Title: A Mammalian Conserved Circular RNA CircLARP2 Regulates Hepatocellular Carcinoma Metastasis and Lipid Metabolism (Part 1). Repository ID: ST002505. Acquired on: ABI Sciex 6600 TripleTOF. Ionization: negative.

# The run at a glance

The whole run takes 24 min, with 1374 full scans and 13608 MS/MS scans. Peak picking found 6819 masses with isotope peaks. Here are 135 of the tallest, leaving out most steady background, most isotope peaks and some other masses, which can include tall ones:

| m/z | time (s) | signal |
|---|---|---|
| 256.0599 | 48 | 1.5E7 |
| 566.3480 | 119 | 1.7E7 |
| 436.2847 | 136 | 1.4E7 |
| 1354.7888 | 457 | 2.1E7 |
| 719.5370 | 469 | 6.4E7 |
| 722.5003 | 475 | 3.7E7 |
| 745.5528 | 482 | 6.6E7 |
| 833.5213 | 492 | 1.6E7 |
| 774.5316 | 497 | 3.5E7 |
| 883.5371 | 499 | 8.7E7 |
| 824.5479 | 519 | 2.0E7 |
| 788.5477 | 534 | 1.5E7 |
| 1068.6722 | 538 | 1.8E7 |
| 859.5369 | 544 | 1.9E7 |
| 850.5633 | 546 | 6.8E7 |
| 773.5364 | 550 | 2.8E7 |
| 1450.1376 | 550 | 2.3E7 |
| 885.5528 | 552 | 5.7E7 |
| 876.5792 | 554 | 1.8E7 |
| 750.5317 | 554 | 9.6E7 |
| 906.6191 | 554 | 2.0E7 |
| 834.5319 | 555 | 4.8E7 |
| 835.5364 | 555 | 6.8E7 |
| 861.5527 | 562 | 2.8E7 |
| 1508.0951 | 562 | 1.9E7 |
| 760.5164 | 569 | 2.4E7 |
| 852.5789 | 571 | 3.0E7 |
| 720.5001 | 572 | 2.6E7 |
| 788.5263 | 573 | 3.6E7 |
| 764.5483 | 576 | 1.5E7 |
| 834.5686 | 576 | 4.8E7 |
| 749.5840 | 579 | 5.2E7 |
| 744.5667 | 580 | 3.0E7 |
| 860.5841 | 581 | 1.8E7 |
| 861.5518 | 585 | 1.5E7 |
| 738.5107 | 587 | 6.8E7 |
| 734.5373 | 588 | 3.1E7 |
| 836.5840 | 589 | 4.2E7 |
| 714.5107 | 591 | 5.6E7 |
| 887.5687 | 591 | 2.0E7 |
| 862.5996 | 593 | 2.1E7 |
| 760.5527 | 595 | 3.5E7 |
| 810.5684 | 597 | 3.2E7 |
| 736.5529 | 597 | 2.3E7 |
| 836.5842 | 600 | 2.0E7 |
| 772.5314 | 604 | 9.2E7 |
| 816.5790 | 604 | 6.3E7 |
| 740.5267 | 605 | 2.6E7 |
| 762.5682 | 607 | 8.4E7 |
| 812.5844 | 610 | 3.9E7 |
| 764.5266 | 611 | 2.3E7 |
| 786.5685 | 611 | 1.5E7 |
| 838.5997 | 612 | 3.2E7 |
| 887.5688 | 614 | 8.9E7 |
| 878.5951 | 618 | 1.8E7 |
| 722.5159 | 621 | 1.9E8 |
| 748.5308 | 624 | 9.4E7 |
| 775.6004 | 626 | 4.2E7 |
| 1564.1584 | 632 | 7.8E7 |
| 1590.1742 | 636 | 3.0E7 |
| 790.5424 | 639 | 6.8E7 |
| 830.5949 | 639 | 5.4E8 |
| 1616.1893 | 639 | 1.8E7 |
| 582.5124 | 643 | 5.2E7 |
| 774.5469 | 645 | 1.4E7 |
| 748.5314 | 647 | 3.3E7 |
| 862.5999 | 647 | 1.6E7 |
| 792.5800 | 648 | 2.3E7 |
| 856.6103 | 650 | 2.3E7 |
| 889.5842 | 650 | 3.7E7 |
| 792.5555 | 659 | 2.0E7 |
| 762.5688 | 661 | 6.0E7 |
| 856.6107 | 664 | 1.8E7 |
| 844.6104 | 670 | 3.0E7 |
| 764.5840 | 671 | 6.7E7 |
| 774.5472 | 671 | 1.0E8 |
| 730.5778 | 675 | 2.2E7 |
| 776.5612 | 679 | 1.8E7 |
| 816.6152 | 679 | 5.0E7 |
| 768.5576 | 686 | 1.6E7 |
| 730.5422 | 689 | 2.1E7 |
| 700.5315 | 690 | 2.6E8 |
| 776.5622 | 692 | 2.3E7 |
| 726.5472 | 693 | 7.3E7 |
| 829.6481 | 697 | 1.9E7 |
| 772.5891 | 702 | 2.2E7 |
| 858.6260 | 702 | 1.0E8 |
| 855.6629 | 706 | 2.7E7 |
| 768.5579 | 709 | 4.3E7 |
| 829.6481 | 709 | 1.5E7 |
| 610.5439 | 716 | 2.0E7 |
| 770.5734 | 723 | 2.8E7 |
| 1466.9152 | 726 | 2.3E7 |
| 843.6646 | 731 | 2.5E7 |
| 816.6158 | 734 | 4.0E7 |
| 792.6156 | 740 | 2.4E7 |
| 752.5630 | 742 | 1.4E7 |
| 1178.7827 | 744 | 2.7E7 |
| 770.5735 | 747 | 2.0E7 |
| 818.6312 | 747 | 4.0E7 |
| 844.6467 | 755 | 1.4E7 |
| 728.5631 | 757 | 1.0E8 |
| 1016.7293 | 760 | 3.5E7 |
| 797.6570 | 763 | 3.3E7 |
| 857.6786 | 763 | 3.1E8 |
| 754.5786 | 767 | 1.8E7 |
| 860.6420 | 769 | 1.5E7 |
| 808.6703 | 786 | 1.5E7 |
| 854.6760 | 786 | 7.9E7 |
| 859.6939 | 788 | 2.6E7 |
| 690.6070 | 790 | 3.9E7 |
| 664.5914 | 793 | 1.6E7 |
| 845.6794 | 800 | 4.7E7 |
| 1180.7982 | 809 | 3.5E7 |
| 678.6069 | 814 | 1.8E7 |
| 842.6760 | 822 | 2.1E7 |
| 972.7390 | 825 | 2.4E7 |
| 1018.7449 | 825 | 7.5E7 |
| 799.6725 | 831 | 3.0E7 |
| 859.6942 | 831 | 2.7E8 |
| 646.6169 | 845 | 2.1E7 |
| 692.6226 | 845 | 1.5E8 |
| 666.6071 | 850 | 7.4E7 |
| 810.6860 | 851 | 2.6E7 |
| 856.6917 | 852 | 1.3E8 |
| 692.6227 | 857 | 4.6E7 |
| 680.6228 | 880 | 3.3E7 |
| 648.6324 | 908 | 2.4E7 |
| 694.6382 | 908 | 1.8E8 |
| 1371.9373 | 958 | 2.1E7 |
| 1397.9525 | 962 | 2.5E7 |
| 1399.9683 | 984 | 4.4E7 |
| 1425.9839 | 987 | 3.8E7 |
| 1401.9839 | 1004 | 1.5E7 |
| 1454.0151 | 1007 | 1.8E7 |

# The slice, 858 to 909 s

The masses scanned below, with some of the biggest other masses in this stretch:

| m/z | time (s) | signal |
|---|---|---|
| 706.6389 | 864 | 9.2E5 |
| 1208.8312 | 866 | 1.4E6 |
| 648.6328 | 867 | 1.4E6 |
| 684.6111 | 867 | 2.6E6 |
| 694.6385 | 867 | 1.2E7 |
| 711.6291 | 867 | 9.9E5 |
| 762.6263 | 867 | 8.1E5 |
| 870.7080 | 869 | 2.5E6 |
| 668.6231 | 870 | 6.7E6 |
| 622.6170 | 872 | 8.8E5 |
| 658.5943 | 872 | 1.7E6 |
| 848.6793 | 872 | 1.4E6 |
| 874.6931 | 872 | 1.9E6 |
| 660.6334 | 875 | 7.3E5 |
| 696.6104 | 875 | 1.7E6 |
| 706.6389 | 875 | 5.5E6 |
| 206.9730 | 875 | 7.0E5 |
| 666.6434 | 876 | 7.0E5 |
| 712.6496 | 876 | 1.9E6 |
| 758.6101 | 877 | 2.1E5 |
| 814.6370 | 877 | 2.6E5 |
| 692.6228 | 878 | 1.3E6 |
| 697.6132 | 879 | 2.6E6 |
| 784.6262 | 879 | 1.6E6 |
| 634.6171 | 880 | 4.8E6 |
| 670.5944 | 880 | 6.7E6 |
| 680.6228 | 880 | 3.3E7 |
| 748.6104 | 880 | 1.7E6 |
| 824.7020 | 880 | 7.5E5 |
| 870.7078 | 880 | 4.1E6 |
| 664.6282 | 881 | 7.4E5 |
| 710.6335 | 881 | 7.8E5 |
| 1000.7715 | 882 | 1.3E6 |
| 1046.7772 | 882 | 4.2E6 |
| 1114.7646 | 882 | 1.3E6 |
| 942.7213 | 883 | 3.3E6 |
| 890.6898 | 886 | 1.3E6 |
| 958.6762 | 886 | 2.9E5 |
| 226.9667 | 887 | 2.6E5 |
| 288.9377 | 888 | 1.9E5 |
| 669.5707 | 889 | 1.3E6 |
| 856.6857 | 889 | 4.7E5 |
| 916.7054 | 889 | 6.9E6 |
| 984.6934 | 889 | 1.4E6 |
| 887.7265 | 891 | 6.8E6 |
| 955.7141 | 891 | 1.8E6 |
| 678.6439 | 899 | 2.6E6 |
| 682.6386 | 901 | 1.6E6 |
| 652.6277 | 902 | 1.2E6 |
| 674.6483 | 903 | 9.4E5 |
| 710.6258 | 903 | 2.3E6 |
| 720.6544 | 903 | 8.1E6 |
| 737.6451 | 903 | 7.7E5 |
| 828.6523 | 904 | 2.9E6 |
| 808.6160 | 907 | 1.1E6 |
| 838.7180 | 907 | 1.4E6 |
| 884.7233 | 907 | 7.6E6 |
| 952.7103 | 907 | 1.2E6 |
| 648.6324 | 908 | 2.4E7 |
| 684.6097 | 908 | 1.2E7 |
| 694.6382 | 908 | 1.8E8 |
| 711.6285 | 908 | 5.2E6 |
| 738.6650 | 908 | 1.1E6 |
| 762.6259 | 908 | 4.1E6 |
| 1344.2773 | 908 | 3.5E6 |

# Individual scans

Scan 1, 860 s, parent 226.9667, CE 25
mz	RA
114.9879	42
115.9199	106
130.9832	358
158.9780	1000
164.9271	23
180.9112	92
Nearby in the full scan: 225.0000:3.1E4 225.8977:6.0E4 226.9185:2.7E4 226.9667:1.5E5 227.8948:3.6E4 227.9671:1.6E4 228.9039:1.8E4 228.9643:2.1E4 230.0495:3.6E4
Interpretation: Likely inorganic or metal-containing ion.

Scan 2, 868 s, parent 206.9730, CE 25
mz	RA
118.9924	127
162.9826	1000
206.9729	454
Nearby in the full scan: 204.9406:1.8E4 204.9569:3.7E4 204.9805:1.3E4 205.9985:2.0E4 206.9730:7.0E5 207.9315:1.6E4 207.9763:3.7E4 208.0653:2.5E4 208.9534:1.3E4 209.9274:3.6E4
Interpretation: Likely inorganic or metal-containing ion.

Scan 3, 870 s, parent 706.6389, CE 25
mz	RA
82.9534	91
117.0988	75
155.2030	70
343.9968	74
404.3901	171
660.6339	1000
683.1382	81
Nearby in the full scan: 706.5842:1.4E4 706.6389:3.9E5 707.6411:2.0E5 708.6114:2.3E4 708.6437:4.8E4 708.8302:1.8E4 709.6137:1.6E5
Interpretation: Tentative composition C44H84NO5-.
Peaks:
- 404.3901: C27H50NO-
- 660.6339: C43H82NO3- (CH2O2 lost)

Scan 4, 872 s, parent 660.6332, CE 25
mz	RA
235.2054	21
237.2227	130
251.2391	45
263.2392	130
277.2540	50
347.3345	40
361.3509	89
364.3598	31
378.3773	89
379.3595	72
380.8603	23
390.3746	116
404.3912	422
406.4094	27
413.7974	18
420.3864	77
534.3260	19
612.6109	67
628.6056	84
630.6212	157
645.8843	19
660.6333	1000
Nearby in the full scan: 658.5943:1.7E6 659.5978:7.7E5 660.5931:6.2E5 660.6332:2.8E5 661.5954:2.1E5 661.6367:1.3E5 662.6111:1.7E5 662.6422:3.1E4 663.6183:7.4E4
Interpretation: Elutes with scan 3, and the two masses fit one molecule, C43H83NO3, as [M+HCOO]- there and [M-H]- here. So this ion is probably C43H82NO3-.
Peaks:
- 237.2227: C16H29O-
- 251.2391: C17H31O-
- 263.2392: C18H31O-
- 277.2540: C19H33O-
- 364.3598: C24H46NO-
- 379.3595: C25H47O2-
- 390.3746: C26H48NO-
- 404.3912: C27H50NO-
- 420.3864: C27H50NO2-
- 612.6109: C42H78NO- (CH4O2 lost)
- 628.6056: C42H78NO2- (CH4O lost)
- 630.6212: C42H80NO2- (CH2O lost)
- 660.6333: C43H82NO3- precursor

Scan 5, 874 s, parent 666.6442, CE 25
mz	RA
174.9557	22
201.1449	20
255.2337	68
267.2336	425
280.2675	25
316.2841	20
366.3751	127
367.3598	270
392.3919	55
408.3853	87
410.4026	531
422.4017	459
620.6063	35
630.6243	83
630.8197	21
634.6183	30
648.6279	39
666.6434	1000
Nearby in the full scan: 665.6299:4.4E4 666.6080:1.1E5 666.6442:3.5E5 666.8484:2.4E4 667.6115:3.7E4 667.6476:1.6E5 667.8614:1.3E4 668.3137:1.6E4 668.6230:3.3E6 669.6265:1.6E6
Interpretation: Likely formula C42H85NO4 ([M-H]-, ion C42H84NO4-).
Peaks:
- 255.2337: C16H31O2-
- 267.2336: C17H31O2-
- 366.3751: C24H48NO-
- 367.3598: C24H47O2-
- 392.3919: C26H50NO-
- 408.3853: C26H50NO2-
- 410.4026: C26H52NO2-
- 422.4017: C27H52NO2-
- 666.6434: C42H84NO4- precursor

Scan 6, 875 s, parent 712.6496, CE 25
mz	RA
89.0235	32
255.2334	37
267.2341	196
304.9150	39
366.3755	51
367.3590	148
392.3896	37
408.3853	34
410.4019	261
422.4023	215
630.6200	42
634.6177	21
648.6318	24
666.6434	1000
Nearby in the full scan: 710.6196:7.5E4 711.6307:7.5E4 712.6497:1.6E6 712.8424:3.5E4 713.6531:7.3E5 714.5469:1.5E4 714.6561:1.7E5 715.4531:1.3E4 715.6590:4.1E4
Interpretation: Comes out with scan 5, and together they fit one molecule, C42H85NO4, as [M-H]- there and [M+HCOO]- here. So this ion is probably C43H86NO6-.
Peaks:
- 267.2341: C17H31O2-
- 366.3755: C24H48NO-
- 367.3590: C24H47O2-
- 410.4019: C26H52NO2-
- 422.4023: C27H52NO2-
- 630.6200: C42H80NO2-
- 666.6434: C42H84NO4- (CH2O2 lost)

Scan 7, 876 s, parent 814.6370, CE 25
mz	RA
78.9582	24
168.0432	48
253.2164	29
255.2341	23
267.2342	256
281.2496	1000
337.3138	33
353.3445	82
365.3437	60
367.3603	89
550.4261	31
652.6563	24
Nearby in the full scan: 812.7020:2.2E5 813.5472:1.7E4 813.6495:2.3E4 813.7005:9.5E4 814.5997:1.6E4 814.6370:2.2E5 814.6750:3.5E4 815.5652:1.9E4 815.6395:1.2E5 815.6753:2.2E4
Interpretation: phosphatidylethanolamine; PE 41:1; C46H90NO8P; [M-H]-.
Peaks:
- 168.0432: C4H11NO4P-
- 267.2342: C17H31O2-
- 281.2496: C18H33O2-
- 353.3445: C23H45O2-
- 365.3437: C24H45O2-
- 367.3603: C24H47O2-

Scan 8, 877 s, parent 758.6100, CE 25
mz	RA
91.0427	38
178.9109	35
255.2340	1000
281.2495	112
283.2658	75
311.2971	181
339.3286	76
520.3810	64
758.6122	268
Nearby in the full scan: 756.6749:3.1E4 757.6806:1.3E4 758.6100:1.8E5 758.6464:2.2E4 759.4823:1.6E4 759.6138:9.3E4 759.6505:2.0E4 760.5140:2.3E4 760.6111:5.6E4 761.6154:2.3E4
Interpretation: Likely formula C43H86NO7P ([M-H]-, ion C43H85NO7P-). Class: Glycerophospholipids.
Peaks:
- 255.2340: C16H31O2-
- 281.2495: C18H33O2-
- 283.2658: C18H35O2-
- 311.2971: C20H39O2-
- 339.3286: C22H43O2-
- 758.6122: C43H85NO7P- precursor

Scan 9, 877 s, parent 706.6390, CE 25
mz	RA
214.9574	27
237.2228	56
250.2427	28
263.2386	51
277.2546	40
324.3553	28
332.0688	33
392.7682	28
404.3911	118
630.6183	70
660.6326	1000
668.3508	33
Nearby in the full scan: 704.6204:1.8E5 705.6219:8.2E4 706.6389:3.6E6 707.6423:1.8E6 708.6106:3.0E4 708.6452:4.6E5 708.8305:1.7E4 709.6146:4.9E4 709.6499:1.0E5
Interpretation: Elutes with scan 4, and together they fit one molecule, C43H83NO3, as [M-H]- there and [M+HCOO]- here. The ion is then C44H84NO5-.
Peaks:
- 237.2228: C16H29O-
- 263.2386: C18H31O-
- 404.3911: C27H50NO-
- 660.6326: C43H82NO3- (CH2O2 lost)

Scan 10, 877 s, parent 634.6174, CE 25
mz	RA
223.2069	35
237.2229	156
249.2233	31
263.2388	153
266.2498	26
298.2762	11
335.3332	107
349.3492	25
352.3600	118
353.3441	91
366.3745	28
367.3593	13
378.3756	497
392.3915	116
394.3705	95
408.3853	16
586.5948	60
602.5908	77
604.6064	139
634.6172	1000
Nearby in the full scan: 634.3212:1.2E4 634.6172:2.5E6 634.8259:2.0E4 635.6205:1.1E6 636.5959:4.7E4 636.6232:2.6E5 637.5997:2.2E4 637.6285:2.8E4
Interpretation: Ion formula C41H80NO3-; adduct and structure open.
Peaks:
- 223.2069: C15H27O-
- 237.2229: C16H29O-
- 249.2233: C17H29O-
- 263.2388: C18H31O-
- 266.2498: C17H32NO-
- 335.3332: C23H43O-
- 349.3492: C24H45O-
- 352.3600: C23H46NO-
- 353.3441: C23H45O2-
- 366.3745: C24H48NO-
- 378.3756: C25H48NO-
- 392.3915: C26H50NO-
- 394.3705: C25H48NO2-
- 586.5948: C40H76NO- (CH4O2 lost)
- 602.5908: C40H76NO2- (CH4O lost)
- 604.6064: C40H78NO2- (CH2O lost)
- 634.6172: C41H80NO3- precursor

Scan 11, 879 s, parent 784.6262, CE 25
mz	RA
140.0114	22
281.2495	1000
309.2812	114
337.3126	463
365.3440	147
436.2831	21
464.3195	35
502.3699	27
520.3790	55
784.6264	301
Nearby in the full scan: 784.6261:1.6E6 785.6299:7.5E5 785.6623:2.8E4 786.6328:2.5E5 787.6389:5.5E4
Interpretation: Likely formula C45H88NO7P ([M-H]-, ion C45H87NO7P-).
Peaks:
- 281.2495: C18H33O2-
- 309.2812: C20H37O2-
- 337.3126: C22H41O2-
- 365.3440: C24H45O2-
- 520.3790: C27H55NO6P-
- 784.6264: C45H87NO7P- precursor

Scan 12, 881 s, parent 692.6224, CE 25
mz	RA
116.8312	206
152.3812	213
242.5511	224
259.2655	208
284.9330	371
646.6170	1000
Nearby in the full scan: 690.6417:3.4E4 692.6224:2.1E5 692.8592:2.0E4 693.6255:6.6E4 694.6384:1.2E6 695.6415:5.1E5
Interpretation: Ion formula C43H82NO5-; adduct and structure open. Class: Sphingolipids.
Peaks:
- 259.2655: C16H35O2-
- 646.6170: C42H80NO3- (CH2O2 lost)

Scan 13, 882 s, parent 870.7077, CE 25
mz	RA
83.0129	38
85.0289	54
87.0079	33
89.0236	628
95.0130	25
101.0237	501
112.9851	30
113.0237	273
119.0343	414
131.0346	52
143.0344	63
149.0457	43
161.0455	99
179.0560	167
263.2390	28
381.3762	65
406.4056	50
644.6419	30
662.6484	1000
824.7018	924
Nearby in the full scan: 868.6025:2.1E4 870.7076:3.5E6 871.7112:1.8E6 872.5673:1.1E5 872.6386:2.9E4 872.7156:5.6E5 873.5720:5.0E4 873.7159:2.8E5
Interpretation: Ion formula C50H96NO10-; adduct and structure open.
Peaks:
- 85.0289: C4H5O2-
- 131.0346: C5H7O4-
- 143.0344: C6H7O4-
- 149.0457: C5H9O5-
- 161.0455: C6H9O5-
- 179.0560: C6H11O6-
- 406.4056: C27H52NO-
- 662.6484: C43H84NO3-
- 824.7018: C49H94NO8- (CH2O2 lost)

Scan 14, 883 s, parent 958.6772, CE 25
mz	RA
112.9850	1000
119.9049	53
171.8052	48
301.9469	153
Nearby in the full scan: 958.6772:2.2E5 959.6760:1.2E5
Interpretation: Tentative composition C50H98NNaO12P-. This ion alone may not settle the call.

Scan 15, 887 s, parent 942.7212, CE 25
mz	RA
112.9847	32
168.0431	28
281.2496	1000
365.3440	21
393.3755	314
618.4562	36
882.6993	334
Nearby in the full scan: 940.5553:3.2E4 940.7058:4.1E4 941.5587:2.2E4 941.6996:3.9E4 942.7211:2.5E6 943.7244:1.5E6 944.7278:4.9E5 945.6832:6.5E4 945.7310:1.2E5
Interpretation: The fragments point to phosphatidylcholine: PC 18:1_26:1, C52H100NO8P, [M+HCOO]-.
Peaks:
- 281.2496: C18H33O2-
- 393.3755: C26H49O2-
- 882.6993: C51H97NO8P- (C2H4O2 lost)

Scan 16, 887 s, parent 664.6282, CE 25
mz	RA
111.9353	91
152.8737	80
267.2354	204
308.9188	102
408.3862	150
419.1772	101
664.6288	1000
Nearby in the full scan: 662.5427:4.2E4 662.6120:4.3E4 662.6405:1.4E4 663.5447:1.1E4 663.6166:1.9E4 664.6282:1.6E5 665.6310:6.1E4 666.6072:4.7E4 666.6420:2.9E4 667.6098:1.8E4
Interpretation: Tentative composition C42H82NO4-. A better scan would help confirm this.

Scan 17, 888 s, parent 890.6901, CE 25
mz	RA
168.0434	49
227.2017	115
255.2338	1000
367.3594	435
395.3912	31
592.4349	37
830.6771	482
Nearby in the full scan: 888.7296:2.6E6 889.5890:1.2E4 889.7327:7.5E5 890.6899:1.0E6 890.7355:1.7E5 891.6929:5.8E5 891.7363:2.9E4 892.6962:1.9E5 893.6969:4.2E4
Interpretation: Ion formula C49H97NO10P-; adduct and structure open. Class: Glycerophospholipids.
Peaks:
- 168.0434: C4H11NO4P-
- 227.2017: C14H27O2-
- 255.2338: C16H31O2-
- 367.3594: C24H47O2-

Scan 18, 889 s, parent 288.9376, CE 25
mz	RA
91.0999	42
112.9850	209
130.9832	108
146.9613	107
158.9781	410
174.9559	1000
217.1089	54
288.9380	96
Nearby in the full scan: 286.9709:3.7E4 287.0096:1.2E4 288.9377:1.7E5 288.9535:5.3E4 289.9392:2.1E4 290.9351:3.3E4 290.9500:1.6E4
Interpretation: Likely inorganic or metal-containing ion.

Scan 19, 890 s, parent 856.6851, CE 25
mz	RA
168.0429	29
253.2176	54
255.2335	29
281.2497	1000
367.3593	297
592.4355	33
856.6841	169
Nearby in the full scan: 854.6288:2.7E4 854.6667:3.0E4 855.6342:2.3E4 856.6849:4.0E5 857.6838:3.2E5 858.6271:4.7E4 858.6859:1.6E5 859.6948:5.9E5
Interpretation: Ion formula C49H95NO8P-; adduct and structure open.
Peaks:
- 253.2176: C16H29O2-
- 281.2497: C18H33O2-
- 367.3593: C24H47O2-
- 856.6841: C49H95NO8P- precursor

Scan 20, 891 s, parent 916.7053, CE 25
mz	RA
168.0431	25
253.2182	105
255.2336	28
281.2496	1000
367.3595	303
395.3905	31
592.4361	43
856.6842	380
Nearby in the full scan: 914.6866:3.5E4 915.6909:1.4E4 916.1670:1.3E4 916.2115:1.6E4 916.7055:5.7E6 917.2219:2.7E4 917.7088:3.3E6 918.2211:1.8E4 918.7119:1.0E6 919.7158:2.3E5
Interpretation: Fragments are those of a phosphatidylcholine. Mass fits PC 18:1_24:0, C50H98NO8P, as [M+HCOO]-.
Peaks:
- 253.2182: C16H29O2-
- 281.2496: C18H33O2-
- 367.3595: C24H47O2-
- 592.4361: C31H63NO7P-
- 856.6842: C49H95NO8P- (C2H4O2 lost)

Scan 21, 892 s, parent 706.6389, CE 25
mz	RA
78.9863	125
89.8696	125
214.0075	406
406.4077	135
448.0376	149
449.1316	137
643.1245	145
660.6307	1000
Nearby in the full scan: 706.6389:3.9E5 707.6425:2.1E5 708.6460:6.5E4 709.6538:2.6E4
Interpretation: This mass peaks at the same time as that of scan 4, and together they fit one molecule, C43H83NO3, as [M-H]- there and [M+HCOO]- here. The ion is then C44H84NO5-.
Peaks:
- 406.4077: C27H52NO-
- 660.6307: C43H82NO3- (CH2O2 lost)

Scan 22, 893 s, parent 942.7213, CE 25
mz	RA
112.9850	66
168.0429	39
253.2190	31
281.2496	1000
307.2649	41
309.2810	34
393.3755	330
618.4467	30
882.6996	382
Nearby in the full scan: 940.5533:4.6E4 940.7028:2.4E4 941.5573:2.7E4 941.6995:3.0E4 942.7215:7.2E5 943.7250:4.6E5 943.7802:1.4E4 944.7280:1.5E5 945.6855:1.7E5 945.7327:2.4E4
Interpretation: Fragments are those of a phosphatidylcholine. Mass fits PC 18:1_26:1, C52H100NO8P, as [M+HCOO]-.
Peaks:
- 281.2496: C18H33O2-
- 307.2649: C20H35O2-
- 393.3755: C26H49O2-
- 882.6996: C51H97NO8P- (C2H4O2 lost)

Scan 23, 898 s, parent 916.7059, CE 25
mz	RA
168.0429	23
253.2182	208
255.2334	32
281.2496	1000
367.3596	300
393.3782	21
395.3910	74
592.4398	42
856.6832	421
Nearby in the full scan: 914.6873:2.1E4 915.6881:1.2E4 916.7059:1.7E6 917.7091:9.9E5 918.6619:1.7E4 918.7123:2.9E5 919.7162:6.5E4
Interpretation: Level 3: PC 18:1_24:0 | C50H98NO8P | [M+HCOO]-.
Peaks:
- 253.2182: C16H29O2-
- 281.2496: C18H33O2-
- 367.3596: C24H47O2-
- 395.3910: C26H51O2-
- 856.6832: C49H95NO8P- (C2H4O2 lost)

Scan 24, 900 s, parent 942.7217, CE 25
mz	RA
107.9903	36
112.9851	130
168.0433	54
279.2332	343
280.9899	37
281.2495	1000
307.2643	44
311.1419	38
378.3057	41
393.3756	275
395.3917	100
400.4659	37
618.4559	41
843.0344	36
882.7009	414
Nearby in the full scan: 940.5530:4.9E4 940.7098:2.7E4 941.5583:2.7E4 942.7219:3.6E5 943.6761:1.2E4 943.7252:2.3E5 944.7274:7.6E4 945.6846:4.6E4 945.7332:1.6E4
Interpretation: [M+HCOO]- of PC 44:2, C52H100NO8P (rule-based lipid annotation). Sum composition; the individual chains are not resolved.
Peaks:
- 168.0433: C4H11NO4P-
- 279.2332: C18H31O2-
- 281.2495: C18H33O2-
- 307.2643: C20H35O2-
- 393.3756: C26H49O2-
- 395.3917: C26H51O2-
- 882.7009: C51H97NO8P- (C2H4O2 lost)

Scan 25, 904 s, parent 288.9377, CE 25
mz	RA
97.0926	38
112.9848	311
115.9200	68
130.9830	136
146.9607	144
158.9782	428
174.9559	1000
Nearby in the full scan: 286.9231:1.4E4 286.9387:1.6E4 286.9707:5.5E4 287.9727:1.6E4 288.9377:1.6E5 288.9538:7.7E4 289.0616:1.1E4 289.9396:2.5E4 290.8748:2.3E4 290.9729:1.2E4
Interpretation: Likely inorganic or metal-containing ion.

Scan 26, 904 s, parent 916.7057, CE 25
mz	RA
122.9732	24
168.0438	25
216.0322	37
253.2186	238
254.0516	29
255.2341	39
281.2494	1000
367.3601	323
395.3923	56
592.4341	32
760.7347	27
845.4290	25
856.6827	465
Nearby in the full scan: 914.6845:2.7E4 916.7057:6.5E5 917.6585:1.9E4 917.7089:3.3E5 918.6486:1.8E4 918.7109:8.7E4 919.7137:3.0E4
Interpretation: PC 18:1_24:0, C50H98NO8P, [M+HCOO]-; phosphatidylcholine by its class-specific fragments.
Peaks:
- 253.2186: C16H29O2-
- 281.2494: C18H33O2-
- 367.3601: C24H47O2-
- 856.6827: C49H95NO8P- (C2H4O2 lost)

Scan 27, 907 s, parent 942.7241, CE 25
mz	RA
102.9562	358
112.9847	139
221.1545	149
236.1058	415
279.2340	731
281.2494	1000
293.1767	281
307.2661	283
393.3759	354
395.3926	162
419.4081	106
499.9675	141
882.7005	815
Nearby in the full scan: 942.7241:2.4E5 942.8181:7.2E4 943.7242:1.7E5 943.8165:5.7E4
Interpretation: Fragments are those of a phosphatidylcholine. Mass fits PC 44:2, C52H100NO8P, as [M+HCOO]-. Only the total of carbons and double bonds is known.
Peaks:
- 221.1545: C14H21O2-
- 236.1058: C9H19NO4P-
- 279.2340: C18H31O2-
- 281.2494: C18H33O2-
- 293.1767: C17H25O4-
- 307.2661: C20H35O2-
- 393.3759: C26H49O2-
- 882.7005: C51H97NO8P- (C2H4O2 lost)

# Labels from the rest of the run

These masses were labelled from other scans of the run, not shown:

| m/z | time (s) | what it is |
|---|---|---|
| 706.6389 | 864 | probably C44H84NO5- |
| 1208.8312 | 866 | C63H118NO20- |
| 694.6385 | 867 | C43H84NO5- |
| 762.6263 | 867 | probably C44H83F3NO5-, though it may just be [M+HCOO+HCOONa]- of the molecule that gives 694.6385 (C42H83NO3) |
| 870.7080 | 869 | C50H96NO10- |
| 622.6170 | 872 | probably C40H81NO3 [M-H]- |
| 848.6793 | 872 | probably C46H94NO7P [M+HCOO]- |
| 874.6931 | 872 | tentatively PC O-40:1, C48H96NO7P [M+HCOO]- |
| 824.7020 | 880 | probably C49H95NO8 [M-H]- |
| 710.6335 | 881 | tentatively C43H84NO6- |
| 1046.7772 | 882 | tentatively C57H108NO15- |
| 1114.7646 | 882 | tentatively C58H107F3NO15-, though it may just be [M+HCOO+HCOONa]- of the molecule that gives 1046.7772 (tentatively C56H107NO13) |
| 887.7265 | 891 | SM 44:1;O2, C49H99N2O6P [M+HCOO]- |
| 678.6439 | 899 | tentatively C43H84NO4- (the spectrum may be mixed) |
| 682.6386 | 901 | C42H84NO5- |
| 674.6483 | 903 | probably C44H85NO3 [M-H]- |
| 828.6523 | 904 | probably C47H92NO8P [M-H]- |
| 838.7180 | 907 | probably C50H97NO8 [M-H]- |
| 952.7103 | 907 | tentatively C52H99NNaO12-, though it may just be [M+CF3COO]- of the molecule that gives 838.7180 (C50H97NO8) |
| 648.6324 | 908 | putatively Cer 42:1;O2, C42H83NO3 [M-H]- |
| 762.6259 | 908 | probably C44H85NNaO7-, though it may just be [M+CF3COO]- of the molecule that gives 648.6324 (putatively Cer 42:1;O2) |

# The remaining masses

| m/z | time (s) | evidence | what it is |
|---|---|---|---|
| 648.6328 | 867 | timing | probably [M-H]- of the molecule that gives 694.6385 (C42H83NO3) |
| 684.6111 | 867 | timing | probably [M+Cl]- of the molecule that gives 694.6385 (C42H83NO3) |
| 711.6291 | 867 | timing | probably [M+NO3]- of the molecule that gives 694.6385 (C42H83NO3) |
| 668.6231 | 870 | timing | probably [M+HCOO]- of the molecule that gives 622.6170 (C40H81NO3) |
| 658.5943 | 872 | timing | probably [M+Cl]- of the molecule that gives 622.6170 (C40H81NO3) |
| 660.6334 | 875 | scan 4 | probably C43H83NO3 [M-H]- |
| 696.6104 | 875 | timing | probably [M+Cl]- of the molecule that gives 660.6334 (C43H83NO3) |
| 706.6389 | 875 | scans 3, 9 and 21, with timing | probably [M+HCOO]- of the molecule that gives 660.6334 (C43H83NO3) |
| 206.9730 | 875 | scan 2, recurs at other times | probably an inorganic or metal-containing ion (perhaps background, or a peak's tail) |
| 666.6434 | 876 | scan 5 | probably C42H85NO4 [M-H]- |
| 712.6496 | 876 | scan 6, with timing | probably [M+HCOO]- of the molecule that gives 666.6434 (C42H85NO4) |
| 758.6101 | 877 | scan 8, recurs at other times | probably C43H86NO7P [M-H]- (perhaps background, or a peak's tail) |
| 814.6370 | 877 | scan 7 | PE 41:1, C46H90NO8P [M-H]- |
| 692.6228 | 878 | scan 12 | C43H82NO5- |
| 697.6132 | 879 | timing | probably [M+NO3]- of the molecule that gives 634.6171 (C41H81NO3) |
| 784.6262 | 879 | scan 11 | probably C45H88NO7P [M-H]- |
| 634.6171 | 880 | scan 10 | C41H80NO3-, which with 680.6228, 670.5944, 697.6132 and 748.6104 fits [M-H]- of C41H81NO3 |
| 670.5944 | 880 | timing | probably [M+Cl]- of the molecule that gives 634.6171 (C41H81NO3) |
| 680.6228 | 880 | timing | probably [M+HCOO]- of the molecule that gives 634.6171 (C41H81NO3) |
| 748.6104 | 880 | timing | probably [M+CF3COO]- of the molecule that gives 634.6171 (C41H81NO3) |
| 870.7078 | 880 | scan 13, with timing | probably [M+HCOO]- of the molecule that gives 824.7020 (C49H95NO8) |
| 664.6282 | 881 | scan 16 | tentatively C42H82NO4- |
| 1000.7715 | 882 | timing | probably [M-H]- of the molecule that gives 1046.7772 (tentatively C56H107NO13) |
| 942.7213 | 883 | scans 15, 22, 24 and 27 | PC 18:1_26:1, C52H100NO8P [M+HCOO]- |
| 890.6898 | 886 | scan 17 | C49H97NO10P- |
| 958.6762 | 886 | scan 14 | tentatively C50H98NNaO12P- |
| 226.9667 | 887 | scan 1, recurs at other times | probably an inorganic or metal-containing ion (perhaps background, or a peak's tail) |
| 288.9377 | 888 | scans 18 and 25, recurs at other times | probably an inorganic or metal-containing ion (perhaps background, or a peak's tail) |
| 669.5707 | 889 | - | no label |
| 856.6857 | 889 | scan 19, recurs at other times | C49H95NO8P- (perhaps background, or a peak's tail) |
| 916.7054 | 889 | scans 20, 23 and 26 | PC 18:1_24:0, C50H98NO8P [M+HCOO]- |
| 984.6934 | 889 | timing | probably [M+HCOO+HCOONa]- of the molecule that gives 916.7054 (PC 18:1_24:0) |
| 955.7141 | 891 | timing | probably [M+HCOO+HCOONa]- of the molecule that gives 887.7265 (SM 44:1;O2) |
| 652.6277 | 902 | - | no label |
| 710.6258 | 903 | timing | probably [M+Cl]- of the molecule that gives 674.6483 (C44H85NO3) |
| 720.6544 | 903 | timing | probably [M+HCOO]- of the molecule that gives 674.6483 (C44H85NO3) |
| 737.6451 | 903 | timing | probably [M+NO3]- of the molecule that gives 674.6483 (C44H85NO3) |
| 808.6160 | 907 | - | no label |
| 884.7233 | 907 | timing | probably [M+HCOO]- of the molecule that gives 838.7180 (C50H97NO8) |
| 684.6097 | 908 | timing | probably [M+Cl]- of the molecule that gives 648.6324 (putatively Cer 42:1;O2) |
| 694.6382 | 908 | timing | probably [M+HCOO]- of the molecule that gives 648.6324 (putatively Cer 42:1;O2) |
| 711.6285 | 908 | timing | probably [M+NO3]- of the molecule that gives 648.6324 (putatively Cer 42:1;O2) |
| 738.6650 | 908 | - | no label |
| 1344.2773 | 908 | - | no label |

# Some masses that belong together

- At 867 s, 4 masses probably come from one molecule, C42H83NO3: 694.6385 [M+HCOO]-, 648.6328 [M-H]-, 684.6111 [M+Cl]- and 711.6291 [M+NO3]-.
- At 872 s, 3 masses probably come from one molecule, C40H81NO3: 622.6170 [M-H]-, 668.6231 [M+HCOO]- and 658.5943 [M+Cl]-.
- At 875 s, 3 masses probably come from one molecule, C43H83NO3: 660.6334 [M-H]-, 706.6389 [M+HCOO]- and 696.6104 [M+Cl]-.
- At 876 s, 2 masses probably come from one molecule, C42H85NO4: 666.6434 [M-H]- and 712.6496 [M+HCOO]-.
- At 880 s, 2 masses probably come from one molecule, C49H95NO8: 824.7020 [M-H]- and 870.7078 [M+HCOO]-.
- At 880 s, 5 masses probably come from one molecule, C41H81NO3: 634.6171 [M-H]-, 680.6228 [M+HCOO]-, 670.5944 [M+Cl]-, 697.6132 [M+NO3]- and 748.6104 [M+CF3COO]-.
- At 882 s, 2 masses probably come from one molecule, C56H107NO13: 1046.7772 [M+HCOO]- and 1000.7715 [M-H]-.
- At 889 s, 2 masses probably come from one molecule, PC 18:1_24:0 (C50H98NO8P): 916.7054 [M+HCOO]- and 984.6934 [M+HCOO+HCOONa]-.
- At 891 s, 2 masses probably come from one molecule, SM 44:1;O2 (C49H99N2O6P): 887.7265 [M+HCOO]- and 955.7141 [M+HCOO+HCOONa]-.
- At 903 s, 4 masses probably come from one molecule, C44H85NO3: 674.6483 [M-H]-, 720.6544 [M+HCOO]-, 710.6258 [M+Cl]- and 737.6451 [M+NO3]-.
- At 907 s, 2 masses probably come from one molecule, C50H97NO8: 838.7180 [M-H]- and 884.7233 [M+HCOO]-.
- At 908 s, 4 masses probably come from one molecule, putatively Cer 42:1;O2 (C42H83NO3): 648.6324 [M-H]-, 694.6382 [M+HCOO]-, 684.6097 [M+Cl]- and 711.6285 [M+NO3]-.